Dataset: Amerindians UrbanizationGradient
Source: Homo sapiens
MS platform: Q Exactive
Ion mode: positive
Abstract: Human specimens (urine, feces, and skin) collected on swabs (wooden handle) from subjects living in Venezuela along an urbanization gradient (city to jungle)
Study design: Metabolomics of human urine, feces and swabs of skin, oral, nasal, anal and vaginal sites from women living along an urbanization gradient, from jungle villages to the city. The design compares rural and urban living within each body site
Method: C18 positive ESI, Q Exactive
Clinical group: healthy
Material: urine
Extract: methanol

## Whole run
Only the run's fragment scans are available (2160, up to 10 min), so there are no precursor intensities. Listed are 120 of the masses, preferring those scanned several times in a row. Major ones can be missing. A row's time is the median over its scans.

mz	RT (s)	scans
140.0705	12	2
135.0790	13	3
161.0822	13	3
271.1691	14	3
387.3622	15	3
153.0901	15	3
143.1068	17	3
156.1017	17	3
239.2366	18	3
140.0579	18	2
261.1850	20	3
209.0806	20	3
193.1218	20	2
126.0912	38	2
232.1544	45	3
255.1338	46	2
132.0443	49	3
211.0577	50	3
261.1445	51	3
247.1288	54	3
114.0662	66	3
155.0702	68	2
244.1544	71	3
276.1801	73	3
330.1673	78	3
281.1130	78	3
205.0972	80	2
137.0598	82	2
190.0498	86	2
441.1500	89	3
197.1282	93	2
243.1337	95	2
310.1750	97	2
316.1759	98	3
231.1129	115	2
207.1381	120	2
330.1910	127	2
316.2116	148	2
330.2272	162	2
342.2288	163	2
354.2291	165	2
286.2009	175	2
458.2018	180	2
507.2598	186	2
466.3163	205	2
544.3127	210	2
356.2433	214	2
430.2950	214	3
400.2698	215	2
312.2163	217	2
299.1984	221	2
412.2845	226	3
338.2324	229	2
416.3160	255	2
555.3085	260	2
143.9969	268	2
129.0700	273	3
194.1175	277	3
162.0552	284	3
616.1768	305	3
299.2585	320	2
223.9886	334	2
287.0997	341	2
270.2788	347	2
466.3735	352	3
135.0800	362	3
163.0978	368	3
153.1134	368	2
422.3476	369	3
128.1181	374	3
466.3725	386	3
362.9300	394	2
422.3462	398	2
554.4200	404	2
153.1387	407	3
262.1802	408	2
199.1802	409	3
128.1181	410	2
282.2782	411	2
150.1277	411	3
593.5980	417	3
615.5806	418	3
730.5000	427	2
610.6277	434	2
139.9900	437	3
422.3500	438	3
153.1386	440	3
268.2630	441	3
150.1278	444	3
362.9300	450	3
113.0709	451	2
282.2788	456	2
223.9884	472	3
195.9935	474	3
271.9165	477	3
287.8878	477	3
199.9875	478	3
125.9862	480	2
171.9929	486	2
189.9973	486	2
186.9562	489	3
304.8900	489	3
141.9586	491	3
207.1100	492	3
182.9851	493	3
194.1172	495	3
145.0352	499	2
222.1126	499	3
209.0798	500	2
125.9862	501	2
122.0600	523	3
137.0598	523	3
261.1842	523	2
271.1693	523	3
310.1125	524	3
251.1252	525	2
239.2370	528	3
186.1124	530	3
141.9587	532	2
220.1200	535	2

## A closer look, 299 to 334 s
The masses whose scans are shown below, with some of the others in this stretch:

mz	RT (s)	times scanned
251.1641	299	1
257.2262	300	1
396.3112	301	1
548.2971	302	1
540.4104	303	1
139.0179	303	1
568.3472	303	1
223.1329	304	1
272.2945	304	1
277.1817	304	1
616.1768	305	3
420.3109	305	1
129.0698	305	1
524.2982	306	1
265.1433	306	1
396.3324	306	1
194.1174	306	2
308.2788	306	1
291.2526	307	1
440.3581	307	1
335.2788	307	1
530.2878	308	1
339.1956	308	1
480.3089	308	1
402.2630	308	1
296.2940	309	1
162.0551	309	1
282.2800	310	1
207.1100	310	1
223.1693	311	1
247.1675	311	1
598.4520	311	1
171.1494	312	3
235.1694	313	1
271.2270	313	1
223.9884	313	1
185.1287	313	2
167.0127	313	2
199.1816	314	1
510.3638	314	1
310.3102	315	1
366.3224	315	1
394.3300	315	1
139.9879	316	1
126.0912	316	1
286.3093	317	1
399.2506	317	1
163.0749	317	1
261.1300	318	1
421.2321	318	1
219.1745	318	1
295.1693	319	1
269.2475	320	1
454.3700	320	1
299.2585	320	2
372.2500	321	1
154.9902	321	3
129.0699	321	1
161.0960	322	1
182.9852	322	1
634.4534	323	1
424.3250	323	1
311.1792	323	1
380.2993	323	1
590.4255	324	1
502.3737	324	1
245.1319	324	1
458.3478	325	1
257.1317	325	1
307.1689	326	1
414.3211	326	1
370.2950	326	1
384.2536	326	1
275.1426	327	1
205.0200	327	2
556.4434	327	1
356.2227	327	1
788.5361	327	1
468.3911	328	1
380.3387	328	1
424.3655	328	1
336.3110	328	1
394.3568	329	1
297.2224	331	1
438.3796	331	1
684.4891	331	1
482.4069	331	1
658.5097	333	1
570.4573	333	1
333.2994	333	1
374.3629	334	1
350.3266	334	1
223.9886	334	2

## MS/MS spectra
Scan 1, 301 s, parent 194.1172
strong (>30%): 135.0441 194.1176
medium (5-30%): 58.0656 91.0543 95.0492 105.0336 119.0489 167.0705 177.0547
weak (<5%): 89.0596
The ion is C11H16NO2+.
Peak assignments: 194.1176 C11H16NO2+ (precursor) | 135.0441 C8H7O2+ (loss of C3H9N) | 119.0489 C8H7O+ (loss of C3H9NO) | 105.0336 C7H5O+ (loss of C4H11NO) | 95.0492 C6H7O+ (loss of C5H9NO) | 91.0543 C7H7+ | 58.0656 C3H8N+

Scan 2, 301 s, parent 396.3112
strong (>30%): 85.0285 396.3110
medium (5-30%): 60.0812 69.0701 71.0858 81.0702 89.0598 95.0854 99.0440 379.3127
The ion is C23H42NO4+. Class: Fatty Acyls.
Peak assignments: 396.3110 C23H42NO4+ (precursor) | 99.0440 C5H7O2+ | 95.0854 C7H11+ | 85.0285 C4H5O2+ | 81.0702 C6H9+ | 71.0858 C5H11+ | 69.0701 C5H9+ | 60.0812 C3H10N+

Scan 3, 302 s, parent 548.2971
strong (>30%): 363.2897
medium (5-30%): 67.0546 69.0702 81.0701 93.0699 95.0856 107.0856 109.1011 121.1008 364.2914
The ion is C26H47NO9P+. Class: Glycerophospholipids.
Peak assignments: 363.2897 C23H39O3+ | 121.1008 C9H13+ | 109.1011 C8H13+ | 107.0856 C8H11+ | 95.0856 C7H11+ | 93.0699 C7H9+ | 81.0701 C6H9+ | 69.0702 C5H9+ | 67.0546 C5H7+

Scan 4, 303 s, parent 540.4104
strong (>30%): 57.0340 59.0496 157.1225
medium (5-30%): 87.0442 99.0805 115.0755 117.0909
Likely formula C27H54O9 ([M+NH4]+, ion C27H58NO9+). Class: Organooxygen compounds.
Peak assignments: 157.1225 C9H17O2+ | 117.0909 C6H13O2+ | 115.0755 C6H11O2+ | 99.0805 C6H11O+ | 87.0442 C4H7O2+ | 59.0496 C3H7O+ | 57.0340 C3H5O+
Candidates for C27H54O9 [M+NH4]+, with the chance of each: C=CCOCC(C)OCC(C)OCC(C)OCC(C)OCC(C)OCC(C)OCC(C)OCC(C)O (in silico) (0.19) | C=CCOC(C)COC(C)COC(C)COC(C)COC(C)COC(C)COC(C)COC(C)CO (in silico) (0.03) | other (0.78)

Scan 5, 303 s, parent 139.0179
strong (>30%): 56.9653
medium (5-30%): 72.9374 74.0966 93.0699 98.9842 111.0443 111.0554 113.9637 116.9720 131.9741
Probably not a sample metabolite as such: calcium adduct ion, CaC4H7N2O+. A better scan would help confirm this.

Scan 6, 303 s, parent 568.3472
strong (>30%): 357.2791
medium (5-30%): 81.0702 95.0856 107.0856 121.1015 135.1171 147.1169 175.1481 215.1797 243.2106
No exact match. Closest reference: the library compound, CC(CCC(=O)O)C1CCC2C3C(O)CC4CC(OC(=O)CCC(=O)O)CCC4(C)C3CCC12C ([M+NH4]+ 510.3425), shifted by +58.0055 (+C2H2O2). (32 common, 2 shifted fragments) That gives C30H46O9 ([M+NH4]+). The link is tentative.
Peak assignments: 357.2791 C24H37O2+ | 243.2106 C18H27+ | 215.1797 C16H23+ | 175.1481 C13H19+ | 147.1169 C11H15+ | 135.1171 C10H15+ | 121.1015 C9H13+ | 107.0856 C8H11+ | 95.0856 C7H11+ | 81.0702 C6H9+

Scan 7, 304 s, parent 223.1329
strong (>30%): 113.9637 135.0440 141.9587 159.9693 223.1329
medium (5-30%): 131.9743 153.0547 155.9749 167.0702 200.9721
Best ion formula, uncertain: C13H19O3+. A better scan would help confirm this. Some main peaks are unassigned, so the spectrum may be mixed.

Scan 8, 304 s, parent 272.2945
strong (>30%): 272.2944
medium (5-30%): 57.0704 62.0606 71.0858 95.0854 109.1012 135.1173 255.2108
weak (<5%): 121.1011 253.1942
Likely formula C17H37NO ([M+H]+, ion C17H38NO+).
Peak assignments: 272.2944 C17H38NO+ (precursor) | 109.1012 C8H13+ | 95.0854 C7H11+ | 71.0858 C5H11+ | 62.0606 C2H8NO+ | 57.0704 C4H9+

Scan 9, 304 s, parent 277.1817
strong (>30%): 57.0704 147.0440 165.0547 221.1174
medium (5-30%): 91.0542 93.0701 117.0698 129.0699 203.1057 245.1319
Probably not a sample metabolite as such: calcium adduct ion, CaC14H30ONa+.

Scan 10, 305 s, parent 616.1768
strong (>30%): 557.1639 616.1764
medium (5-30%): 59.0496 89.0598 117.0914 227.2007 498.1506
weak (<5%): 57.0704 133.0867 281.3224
Small ions: 133.0867 C6H13O3+, 117.0914 C6H13O2+, 89.0598 C4H9O2+, 59.0496 C3H7O+, 57.0704 C4H9+. Often a marker: 89.0598 (polyethylene glycol unit); isomers are possible. Tentative formulas, best first: C28H30N3O13+ 0.15. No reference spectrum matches.

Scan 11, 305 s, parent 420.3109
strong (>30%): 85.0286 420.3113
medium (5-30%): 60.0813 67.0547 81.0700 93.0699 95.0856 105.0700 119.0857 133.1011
The ion is C25H42NO4+. Class: Fatty Acyls.
Peak assignments: 420.3113 C25H42NO4+ (precursor) | 133.1011 C10H13+ | 119.0857 C9H11+ | 105.0700 C8H9+ | 95.0856 C7H11+ | 93.0699 C7H9+ | 85.0286 C4H5O2+ | 81.0700 C6H9+ | 67.0547 C5H7+ | 60.0813 C3H10N+

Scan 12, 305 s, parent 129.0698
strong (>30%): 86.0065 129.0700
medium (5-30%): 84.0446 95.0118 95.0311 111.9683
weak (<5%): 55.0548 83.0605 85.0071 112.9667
Best ion formula, uncertain: C10H9+.

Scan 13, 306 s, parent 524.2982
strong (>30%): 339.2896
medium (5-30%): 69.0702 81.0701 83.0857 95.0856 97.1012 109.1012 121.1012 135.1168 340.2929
The ion is C24H47NO9P+. Class: Glycerophospholipids.
Peak assignments: 339.2896 C21H39O3+ | 135.1168 C10H15+ | 121.1012 C9H13+ | 109.1012 C8H13+ | 97.1012 C7H13+ | 95.0856 C7H11+ | 83.0857 C6H11+ | 81.0701 C6H9+ | 69.0702 C5H9+

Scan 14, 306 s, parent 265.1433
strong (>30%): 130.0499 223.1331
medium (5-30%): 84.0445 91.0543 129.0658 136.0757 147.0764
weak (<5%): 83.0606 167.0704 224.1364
Best ion formula, uncertain: C15H21O4+. This spectrum alone may not be enough to confirm it. Some main peaks are unassigned, so the spectrum may be mixed.

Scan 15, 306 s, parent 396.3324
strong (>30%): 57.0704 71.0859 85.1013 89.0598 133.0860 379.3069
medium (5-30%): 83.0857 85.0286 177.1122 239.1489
[M+NH4]+ of C20H42O6; a weak lead is 2-[2-[2-[2-(2-decoxyethoxy)ethoxy]ethoxy]ethoxy]ethanol, CCCCCCCCCCOCCOCCOCCOCCOCCO or something close to it. Class: Organooxygen compounds.
Peak assignments: 379.3069 C20H43O6+ (loss of NH3) | 239.1489 C10H23O6+ | 177.1122 C8H17O4+ | 133.0860 C6H13O3+ | 89.0598 C4H9O2+ | 85.1013 C6H13+ | 85.0286 C4H5O2+ | 83.0857 C6H11+ | 71.0859 C5H11+ | 57.0704 C4H9+

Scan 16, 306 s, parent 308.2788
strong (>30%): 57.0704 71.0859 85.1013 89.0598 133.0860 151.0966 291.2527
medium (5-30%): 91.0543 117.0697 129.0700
Likely formula C16H34O4 ([M+NH4]+, ion C16H38NO4+). Class: Organooxygen compounds.
Peak assignments: 291.2527 C16H35O4+ (loss of NH3) | 151.0966 C6H15O4+ | 91.0543 C7H7+ | 85.1013 C6H13+ | 71.0859 C5H11+ | 57.0704 C4H9+
Candidates for C16H34O4 [M+NH4]+, with the chance of each: 2-[2-(2-decoxyethoxy)ethoxy]ethanol, CCCCCCCCCCOCCOCCOCCO (0.49) | 2-[2-[2-(8-methylnonoxy)ethoxy]ethoxy]ethanol, CC(C)CCCCCCCOCCOCCOCCO (0.14) | 2-[2-[2-(3-methylnonoxy)ethoxy]ethoxy]ethanol, CCCCCCC(C)CCOCCOCCOCCO (0.06) | 2-[2-[2-(7-methylnonoxy)ethoxy]ethoxy]ethanol, CCC(C)CCCCCCOCCOCCOCCO (0.04) | other (0.27)

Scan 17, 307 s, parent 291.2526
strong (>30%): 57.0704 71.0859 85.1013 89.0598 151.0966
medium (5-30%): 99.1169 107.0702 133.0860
Appears at about the same time as scan 16, and the two masses fit one molecule, C16H34O4, as [M+NH4]+ there and [M+H]+ here. [M+H]+ of C16H34O4; probably 2-[2-(2-decoxyethoxy)ethoxy]ethanol, CCCCCCCCCCOCCOCCOCCO or a near isomer. Class: Organooxygen compounds.
Peak assignments: 151.0966 C6H15O4+ | 107.0702 C4H11O3+ | 99.1169 C7H15+ | 85.1013 C6H13+ | 71.0859 C5H11+ | 57.0704 C4H9+

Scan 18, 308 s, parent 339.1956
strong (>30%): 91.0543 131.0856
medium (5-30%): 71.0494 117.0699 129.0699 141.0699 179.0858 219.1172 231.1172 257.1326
Likely formula C22H26O3 ([M+H]+, ion C22H27O3+).
Peak assignments: 257.1326 C20H17+ | 219.1172 C17H15+ | 179.0858 C14H11+ | 141.0699 C11H9+ | 131.0856 C10H11+ | 129.0699 C10H9+ | 117.0699 C9H9+ | 91.0543 C7H7+ | 71.0494 C4H7O+

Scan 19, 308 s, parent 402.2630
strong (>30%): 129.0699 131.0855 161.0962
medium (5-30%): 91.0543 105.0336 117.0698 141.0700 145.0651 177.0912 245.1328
The ion is C24H36NO4+. A better scan would help confirm this.
Peak assignments: 177.0912 C11H13O2+ | 161.0962 C11H13O+ | 145.0651 C10H9O+ | 141.0700 C11H9+ | 131.0855 C10H11+ | 129.0699 C10H9+ | 117.0698 C9H9+ | 105.0336 C7H5O+ | 91.0543 C7H7+

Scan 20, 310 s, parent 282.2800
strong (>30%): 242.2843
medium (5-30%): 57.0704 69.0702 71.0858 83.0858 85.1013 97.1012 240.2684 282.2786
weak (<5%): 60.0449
Best ion formula, uncertain: C18H36NO+.
Peak assignments: 282.2786 C18H36NO+ (precursor) | 240.2684 C16H34N+ (loss of C2H2O) | 97.1012 C7H13+ | 85.1013 C6H13+ | 83.0858 C6H11+ | 71.0858 C5H11+ | 69.0702 C5H9+ | 60.0449 C2H6NO+ | 57.0704 C4H9+
Candidates for C18H37NO2 [M+H-H2O]+, with the chance of each: N-[(2S,3R)-3-hydroxyhexadecan-2-yl]acetamide, CCCCCCCCCCCCCC(O)C(C)NC(C)=O (0.08) | N-(16-hydroxyhexadecyl)acetamide, CC(=O)NCCCCCCCCCCCCCCCCO (0.05) | N-(1-hydroxyhexadecan-2-yl)acetamide, CCCCCCCCCCCCCCC(CO)NC(C)=O (0.03) | other (0.84)

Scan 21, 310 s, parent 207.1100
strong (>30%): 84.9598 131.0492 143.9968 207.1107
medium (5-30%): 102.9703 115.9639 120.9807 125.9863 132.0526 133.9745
Best ion formula, uncertain: C9H16N2NaO2+. Another ion of the same compound would help confirm this. Some main peaks are unassigned, so the spectrum may be mixed.

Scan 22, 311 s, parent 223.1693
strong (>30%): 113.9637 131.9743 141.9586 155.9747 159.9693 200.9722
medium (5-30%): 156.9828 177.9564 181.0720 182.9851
The ion is C14H23O2+. A better scan would help confirm this. Some main peaks are unassigned, so the spectrum may be mixed.

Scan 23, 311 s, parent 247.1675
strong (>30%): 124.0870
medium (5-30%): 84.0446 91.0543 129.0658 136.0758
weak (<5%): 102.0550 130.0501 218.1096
Best ion formula, uncertain: C14H24NaO2+. Another ion of the same compound would help confirm this.

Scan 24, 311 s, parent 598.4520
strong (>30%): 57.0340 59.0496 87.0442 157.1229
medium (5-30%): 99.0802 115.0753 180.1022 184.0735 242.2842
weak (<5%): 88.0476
Best ion formula, uncertain: C30H64NO10+. Another ion of the same compound would help confirm this.
Peak assignments: 242.2842 C16H36N+ | 180.1022 C10H14NO2+ | 157.1229 C9H17O2+ | 115.0753 C6H11O2+ | 99.0802 C6H11O+ | 87.0442 C4H7O2+ | 59.0496 C3H7O+ | 57.0340 C3H5O+

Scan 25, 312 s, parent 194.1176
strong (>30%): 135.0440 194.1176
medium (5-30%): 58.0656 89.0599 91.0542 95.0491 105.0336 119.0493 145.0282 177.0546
Best ion formula, uncertain: C11H16NO2+.
Peak assignments: 194.1176 C11H16NO2+ (precursor) | 135.0440 C8H7O2+ (loss of C3H9N) | 119.0493 C8H7O+ (loss of C3H9NO) | 105.0336 C7H5O+ (loss of C4H11NO) | 95.0491 C6H7O+ (loss of C5H9NO) | 91.0542 C7H7+ | 58.0656 C3H8N+

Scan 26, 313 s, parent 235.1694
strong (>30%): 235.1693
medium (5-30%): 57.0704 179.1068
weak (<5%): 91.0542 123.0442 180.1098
[M+H]+ of C15H22O2; a weak lead is 3,5-Ditert-butyl-4-hydroxybenzaldehyde, CC(C)(C)c1cc(C=O)cc(C(C)(C)C)c1O or something close to it.
Peak assignments: 235.1693 C15H23O2+ (precursor) | 179.1068 C11H15O2+ (loss of C4H8) | 123.0442 C7H7O2+ | 91.0542 C7H7+ | 57.0704 C4H9+
Candidates for C15H22O2 [M+H]+, with the chance of each: 3,5-Ditert-butyl-4-hydroxybenzaldehyde, CC(C)(C)c1cc(C=O)cc(C(C)(C)C)c1O (0.44) | 3,5-Di-tert-butylsalicylaldehyde, CC(C)(C)c1cc(C=O)c(O)c(C(C)(C)C)c1 (0.06) | other (0.50)

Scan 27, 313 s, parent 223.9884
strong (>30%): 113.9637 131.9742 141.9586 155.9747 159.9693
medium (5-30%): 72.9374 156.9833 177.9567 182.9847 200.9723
Likely inorganic or metal-containing ion.

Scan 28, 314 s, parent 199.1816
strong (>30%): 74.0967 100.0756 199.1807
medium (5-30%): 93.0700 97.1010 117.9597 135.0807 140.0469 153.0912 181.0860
Likely formula C11H22N2O ([M+H]+, ion C11H23N2O+).
Peak assignments: 199.1807 C11H23N2O+ (precursor) | 100.0756 C5H10NO+ (loss of C6H13N) | 97.1010 C7H13+ | 93.0700 C7H9+ | 74.0967 C4H12N+

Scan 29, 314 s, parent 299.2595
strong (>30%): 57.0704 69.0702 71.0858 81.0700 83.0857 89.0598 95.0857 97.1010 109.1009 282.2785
Likely formula C18H34O3 ([M+H]+, ion C18H35O3+).
Peak assignments: 109.1009 C8H13+ | 97.1010 C7H13+ | 95.0857 C7H11+ | 83.0857 C6H11+ | 81.0700 C6H9+ | 71.0858 C5H11+ | 69.0702 C5H9+ | 57.0704 C4H9+
Candidates for C18H34O3 [M+H]+, with the chance of each: FA 18:1+1O, CCCCCCCCC1OC1CCCCCCCC(=O)O (0.08) | other (0.92)

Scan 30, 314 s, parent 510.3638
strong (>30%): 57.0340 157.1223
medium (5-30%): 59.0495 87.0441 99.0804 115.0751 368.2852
Best ion formula, uncertain: C25H52NO9+.
Peak assignments: 157.1223 C9H17O2+ | 115.0751 C6H11O2+ | 99.0804 C6H11O+ | 87.0441 C4H7O2+ | 59.0495 C3H7O+ | 57.0340 C3H5O+

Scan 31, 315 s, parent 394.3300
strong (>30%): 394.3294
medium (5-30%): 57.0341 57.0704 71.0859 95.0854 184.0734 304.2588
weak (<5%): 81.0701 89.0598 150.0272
Small ions: 95.0854 C7H11+, 89.0598 C4H9O2+, 81.0701 C6H9+, 71.0859 C5H11+, 57.0704 C4H9+, 57.0341 C3H5O+. Often a marker: 89.0598 (polyethylene glycol unit); isomers are possible. No formula scored well. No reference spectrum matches.

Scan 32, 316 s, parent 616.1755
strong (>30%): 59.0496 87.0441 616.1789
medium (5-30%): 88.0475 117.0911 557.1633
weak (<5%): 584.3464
Small ions: 117.0911 C6H13O2+, 87.0441 C4H7O2+, 59.0496 C3H7O+. Tentative formulas, best first: C40H26NO6+ 0.12. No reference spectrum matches.

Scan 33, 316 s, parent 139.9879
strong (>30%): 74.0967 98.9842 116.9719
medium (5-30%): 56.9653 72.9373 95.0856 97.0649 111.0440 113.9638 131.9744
Likely inorganic or metal-containing ion. A better scan would help confirm this.

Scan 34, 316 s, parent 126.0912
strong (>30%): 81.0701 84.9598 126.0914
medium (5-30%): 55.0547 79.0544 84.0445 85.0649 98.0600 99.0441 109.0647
The ion is C7H12NO+. Possibly formed in the source.
Peak assignments: 126.0914 C7H12NO+ (precursor) | 109.0647 C7H9O+ (loss of NH3) | 98.0600 C5H8NO+ (loss of C2H4) | 85.0649 C5H9O+ (loss of C2H3N) | 84.0445 C4H6NO+ (loss of C3H6) | 81.0701 C6H9+ (loss of CH3NO) | 79.0544 C6H7+ (loss of CH5NO) | 55.0547 C4H7+ (loss of C3H5NO)

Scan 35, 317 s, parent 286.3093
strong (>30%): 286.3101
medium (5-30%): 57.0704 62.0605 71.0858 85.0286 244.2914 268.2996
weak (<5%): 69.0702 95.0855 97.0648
Best ion formula, uncertain: C18H40NO+.
Peak assignments: 286.3101 C18H40NO+ (precursor) | 268.2996 C18H38N+ (loss of H2O) | 95.0855 C7H11+ | 71.0858 C5H11+ | 69.0702 C5H9+ | 62.0605 C2H8NO+ | 57.0704 C4H9+

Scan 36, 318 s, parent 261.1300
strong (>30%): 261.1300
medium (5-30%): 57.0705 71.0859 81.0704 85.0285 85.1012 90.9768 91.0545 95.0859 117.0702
Best ion formula, uncertain: C10H22NaO6+. This spectrum alone may not be enough to confirm it.
Peak assignments: 261.1300 C10H22NaO6+ (precursor) | 117.0702 C9H9+ | 95.0859 C7H11+ | 91.0545 C7H7+ | 85.1012 C6H13+ | 85.0285 C4H5O2+ | 81.0704 C6H9+ | 71.0859 C5H11+ | 57.0705 C4H9+
Candidates for C10H22O6 [M+Na]+, with the chance of each: pentaethylene glycol, OCCOCCOCCOCCOCCO (0.44) | other (0.56)

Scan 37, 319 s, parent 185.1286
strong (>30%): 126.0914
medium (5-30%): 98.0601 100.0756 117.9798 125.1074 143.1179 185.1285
Tentatively N-[3-(2-oxopyrrolidin-1-yl)propyl]acetamide, CC(=O)NCCCN1CCCC1=O (C9H16N2O2, [M+H]+).
Peak assignments: 185.1285 C9H17N2O2+ (precursor) | 143.1179 C7H15N2O+ (loss of C2H2O) | 126.0914 C7H12NO+ (loss of C2H5NO) | 125.1074 C7H13N2+ (loss of C2H4O2) | 100.0756 C5H10NO+ (loss of C4H7NO) | 98.0601 C5H8NO+ (loss of C4H9NO)
Candidates for C9H16N2O2 [M+H]+, with the chance of each: N-[3-(2-oxopyrrolidin-1-yl)propyl]acetamide, CC(=O)NCCCN1CCCC1=O (0.67) | other (0.33)

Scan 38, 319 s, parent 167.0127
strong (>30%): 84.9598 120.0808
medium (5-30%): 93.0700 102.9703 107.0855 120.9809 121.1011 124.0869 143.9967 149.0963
Probably not a sample metabolite as such: calcium adduct ion, CaC5H7N2O2+.

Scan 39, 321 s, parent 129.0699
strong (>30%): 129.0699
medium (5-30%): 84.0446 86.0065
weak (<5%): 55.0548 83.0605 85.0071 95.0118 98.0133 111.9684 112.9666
Best ion formula, uncertain: C10H9+.

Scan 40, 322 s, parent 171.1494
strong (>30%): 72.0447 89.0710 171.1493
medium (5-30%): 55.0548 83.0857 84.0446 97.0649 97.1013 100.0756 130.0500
[M+H]+ of C9H18N2O; a weak lead is 3-Cyclohexyl-1,1-dimethylurea, CN(C)C(=O)NC1CCCCC1 or something close to it.
Peak assignments: 171.1493 C9H19N2O+ (precursor) | 100.0756 C5H10NO+ (loss of C4H9N) | 97.1013 C7H13+ (loss of C2H6N2O) | 97.0649 C6H9O+ (loss of C3H10N2) | 89.0710 C3H9N2O+ (loss of C6H10) | 84.0446 C4H6NO+ (loss of C5H13N) | 83.0857 C6H11+ (loss of C3H8N2O) | 72.0447 C3H6NO+ (loss of C6H13N) | 55.0548 C4H7+
Candidates for C9H18N2O [M+H]+, with the chance of each: 3-Cyclohexyl-1,1-dimethylurea, CN(C)C(=O)NC1CCCCC1 (0.44) | other (0.56)

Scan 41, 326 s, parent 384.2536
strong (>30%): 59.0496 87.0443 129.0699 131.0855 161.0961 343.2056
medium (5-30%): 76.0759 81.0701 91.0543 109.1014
The ion is C24H34NO3+.
Peak assignments: 161.0961 C11H13O+ | 131.0855 C10H11+ | 129.0699 C10H9+ | 109.1014 C8H13+ | 91.0543 C7H7+ | 87.0443 C4H7O2+ | 81.0701 C6H9+ | 59.0496 C3H7O+

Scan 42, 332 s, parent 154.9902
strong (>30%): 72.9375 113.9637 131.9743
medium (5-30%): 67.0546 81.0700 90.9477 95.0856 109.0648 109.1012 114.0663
Probably not a sample metabolite as such: iron adduct ion, FeC4H7N2O+.

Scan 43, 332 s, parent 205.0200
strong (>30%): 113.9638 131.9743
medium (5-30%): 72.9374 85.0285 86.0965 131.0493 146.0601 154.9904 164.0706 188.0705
Likely inorganic or metal-containing ion. A better scan would help confirm this.

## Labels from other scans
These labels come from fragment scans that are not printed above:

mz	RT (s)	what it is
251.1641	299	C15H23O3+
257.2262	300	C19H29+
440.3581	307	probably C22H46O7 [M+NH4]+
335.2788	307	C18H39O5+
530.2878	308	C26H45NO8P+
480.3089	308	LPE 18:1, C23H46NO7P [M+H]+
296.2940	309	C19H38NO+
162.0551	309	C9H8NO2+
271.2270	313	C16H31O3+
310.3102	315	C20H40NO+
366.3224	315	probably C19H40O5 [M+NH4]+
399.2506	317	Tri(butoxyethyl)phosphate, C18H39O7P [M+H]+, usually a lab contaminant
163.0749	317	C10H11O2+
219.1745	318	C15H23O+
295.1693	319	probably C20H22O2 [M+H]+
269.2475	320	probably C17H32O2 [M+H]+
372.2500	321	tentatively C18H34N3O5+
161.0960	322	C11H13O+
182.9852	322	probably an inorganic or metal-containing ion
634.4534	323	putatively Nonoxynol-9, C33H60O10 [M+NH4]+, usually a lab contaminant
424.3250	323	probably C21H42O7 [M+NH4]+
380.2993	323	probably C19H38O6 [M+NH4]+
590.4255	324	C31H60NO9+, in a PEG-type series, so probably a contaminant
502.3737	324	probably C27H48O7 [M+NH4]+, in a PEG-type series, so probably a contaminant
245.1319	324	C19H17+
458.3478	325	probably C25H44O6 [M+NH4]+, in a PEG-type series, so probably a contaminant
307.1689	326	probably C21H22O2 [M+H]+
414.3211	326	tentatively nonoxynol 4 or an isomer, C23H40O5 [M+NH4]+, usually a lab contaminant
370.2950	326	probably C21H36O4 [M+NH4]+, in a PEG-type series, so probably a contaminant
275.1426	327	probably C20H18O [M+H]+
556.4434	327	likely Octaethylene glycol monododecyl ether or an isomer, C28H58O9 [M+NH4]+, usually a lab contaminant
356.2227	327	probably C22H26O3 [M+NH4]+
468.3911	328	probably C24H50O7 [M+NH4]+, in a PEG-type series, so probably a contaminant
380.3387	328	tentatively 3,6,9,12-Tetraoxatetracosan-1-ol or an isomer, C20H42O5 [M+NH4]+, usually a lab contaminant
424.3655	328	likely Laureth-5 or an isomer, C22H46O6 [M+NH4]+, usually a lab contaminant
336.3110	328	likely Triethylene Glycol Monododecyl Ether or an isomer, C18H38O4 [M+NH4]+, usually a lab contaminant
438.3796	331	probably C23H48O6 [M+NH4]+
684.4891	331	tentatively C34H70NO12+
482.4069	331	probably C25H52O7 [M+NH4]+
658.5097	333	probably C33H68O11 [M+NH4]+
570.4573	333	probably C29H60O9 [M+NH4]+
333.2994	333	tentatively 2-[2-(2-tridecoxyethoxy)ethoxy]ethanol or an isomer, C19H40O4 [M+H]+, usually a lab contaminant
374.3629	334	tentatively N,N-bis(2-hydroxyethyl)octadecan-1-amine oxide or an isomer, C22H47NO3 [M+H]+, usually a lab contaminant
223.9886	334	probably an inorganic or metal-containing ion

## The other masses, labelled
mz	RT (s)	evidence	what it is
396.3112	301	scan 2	C23H42NO4+
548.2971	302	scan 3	C26H47NO9P+
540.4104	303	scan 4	probably C27H54O9 [M+NH4]+
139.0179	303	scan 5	probably a calcium adduct ion
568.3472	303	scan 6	probably C30H46O9 [M+NH4]+
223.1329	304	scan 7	tentatively C13H19O3+ (the spectrum may be mixed)
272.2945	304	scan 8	probably C17H37NO [M+H]+
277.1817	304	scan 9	probably a calcium adduct ion
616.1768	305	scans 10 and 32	unknown
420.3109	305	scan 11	C25H42NO4+
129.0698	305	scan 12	tentatively C10H9+
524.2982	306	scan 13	C24H47NO9P+
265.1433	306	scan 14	tentatively C15H21O4+ (the spectrum may be mixed)
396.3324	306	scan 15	tentatively 2-[2-[2-[2-(2-decoxyethoxy)ethoxy]ethoxy]ethoxy]ethanol or an isomer, C20H42O6 [M+NH4]+, usually a lab contaminant
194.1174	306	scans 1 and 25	C11H16NO2+
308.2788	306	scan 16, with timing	probably [M+NH4]+ of the molecule that gives 291.2526 (likely 2-[2-(2-decoxyethoxy)ethoxy]ethanol or an isomer), usually a lab contaminant
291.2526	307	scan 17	likely 2-[2-(2-decoxyethoxy)ethoxy]ethanol or an isomer, C16H34O4 [M+H]+, usually a lab contaminant
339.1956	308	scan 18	probably C22H26O3 [M+H]+
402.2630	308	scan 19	probably C24H36NO4+
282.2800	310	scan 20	tentatively C18H36NO+
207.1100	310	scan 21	tentatively C9H16N2NaO2+ (the spectrum may be mixed)
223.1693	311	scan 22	probably C14H23O2+ (the spectrum may be mixed)
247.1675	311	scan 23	tentatively C14H24NaO2+
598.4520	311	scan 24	tentatively C30H64NO10+
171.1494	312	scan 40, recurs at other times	tentatively 3-Cyclohexyl-1,1-dimethylurea or an isomer, C9H18N2O [M+H]+ (perhaps background, or a peak's tail)
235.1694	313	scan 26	tentatively 3,5-Ditert-butyl-4-hydroxybenzaldehyde or an isomer, C15H22O2 [M+H]+, usually a lab contaminant
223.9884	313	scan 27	probably an inorganic or metal-containing ion
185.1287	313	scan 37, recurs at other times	tentatively N-[3-(2-oxopyrrolidin-1-yl)propyl]acetamide, C9H16N2O2 [M+H]+ (perhaps background, or a peak's tail)
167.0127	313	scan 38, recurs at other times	probably a calcium adduct ion (perhaps background, or a peak's tail)
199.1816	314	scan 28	probably C11H22N2O [M+H]+
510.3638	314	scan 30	tentatively C25H52NO9+
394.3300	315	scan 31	unknown
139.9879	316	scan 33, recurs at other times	probably an inorganic or metal-containing ion (perhaps background, or a peak's tail)
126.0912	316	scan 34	C7H12NO+
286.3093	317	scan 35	tentatively C18H40NO+
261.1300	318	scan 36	tentatively C10H22NaO6+
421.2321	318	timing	probably [M+Na]+ of the molecule that gives 399.2506 (Tri(butoxyethyl)phosphate), usually a lab contaminant
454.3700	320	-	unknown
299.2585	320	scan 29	probably C18H34O3 [M+H]+
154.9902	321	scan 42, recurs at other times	probably an iron adduct ion (perhaps background, or a peak's tail)
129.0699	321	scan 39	tentatively C10H9+
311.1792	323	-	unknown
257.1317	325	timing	probably [M+H-H2O]+ of the molecule that gives 275.1426 (C20H18O)
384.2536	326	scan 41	C24H34NO3+
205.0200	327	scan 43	probably an inorganic or metal-containing ion
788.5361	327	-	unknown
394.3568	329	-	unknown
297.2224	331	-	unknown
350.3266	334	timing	probably [M+NH4]+ of the molecule that gives 333.2994 (tentatively 2-[2-(2-tridecoxyethoxy)ethoxy]ethanol or an isomer), usually a lab contaminant

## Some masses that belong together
- At 307 s, 2 masses probably come from one molecule, likely 2-[2-(2-decoxyethoxy)ethoxy]ethanol or an isomer (C16H34O4), usually a lab contaminant: 291.2526 [M+H]+ and 308.2788 [M+NH4]+.
- At 317 s, 2 masses probably come from one molecule, Tri(butoxyethyl)phosphate (C18H39O7P), usually a lab contaminant: 399.2506 [M+H]+ and 421.2321 [M+Na]+.
- At 327 s, 2 masses probably come from one molecule, C20H18O: 275.1426 [M+H]+ and 257.1317 [M+H-H2O]+.
- At 333 s, 2 masses probably come from one molecule, tentatively 2-[2-(2-tridecoxyethoxy)ethoxy]ethanol or an isomer (C19H40O4), usually a lab contaminant: 333.2994 [M+H]+ and 350.3266 [M+NH4]+.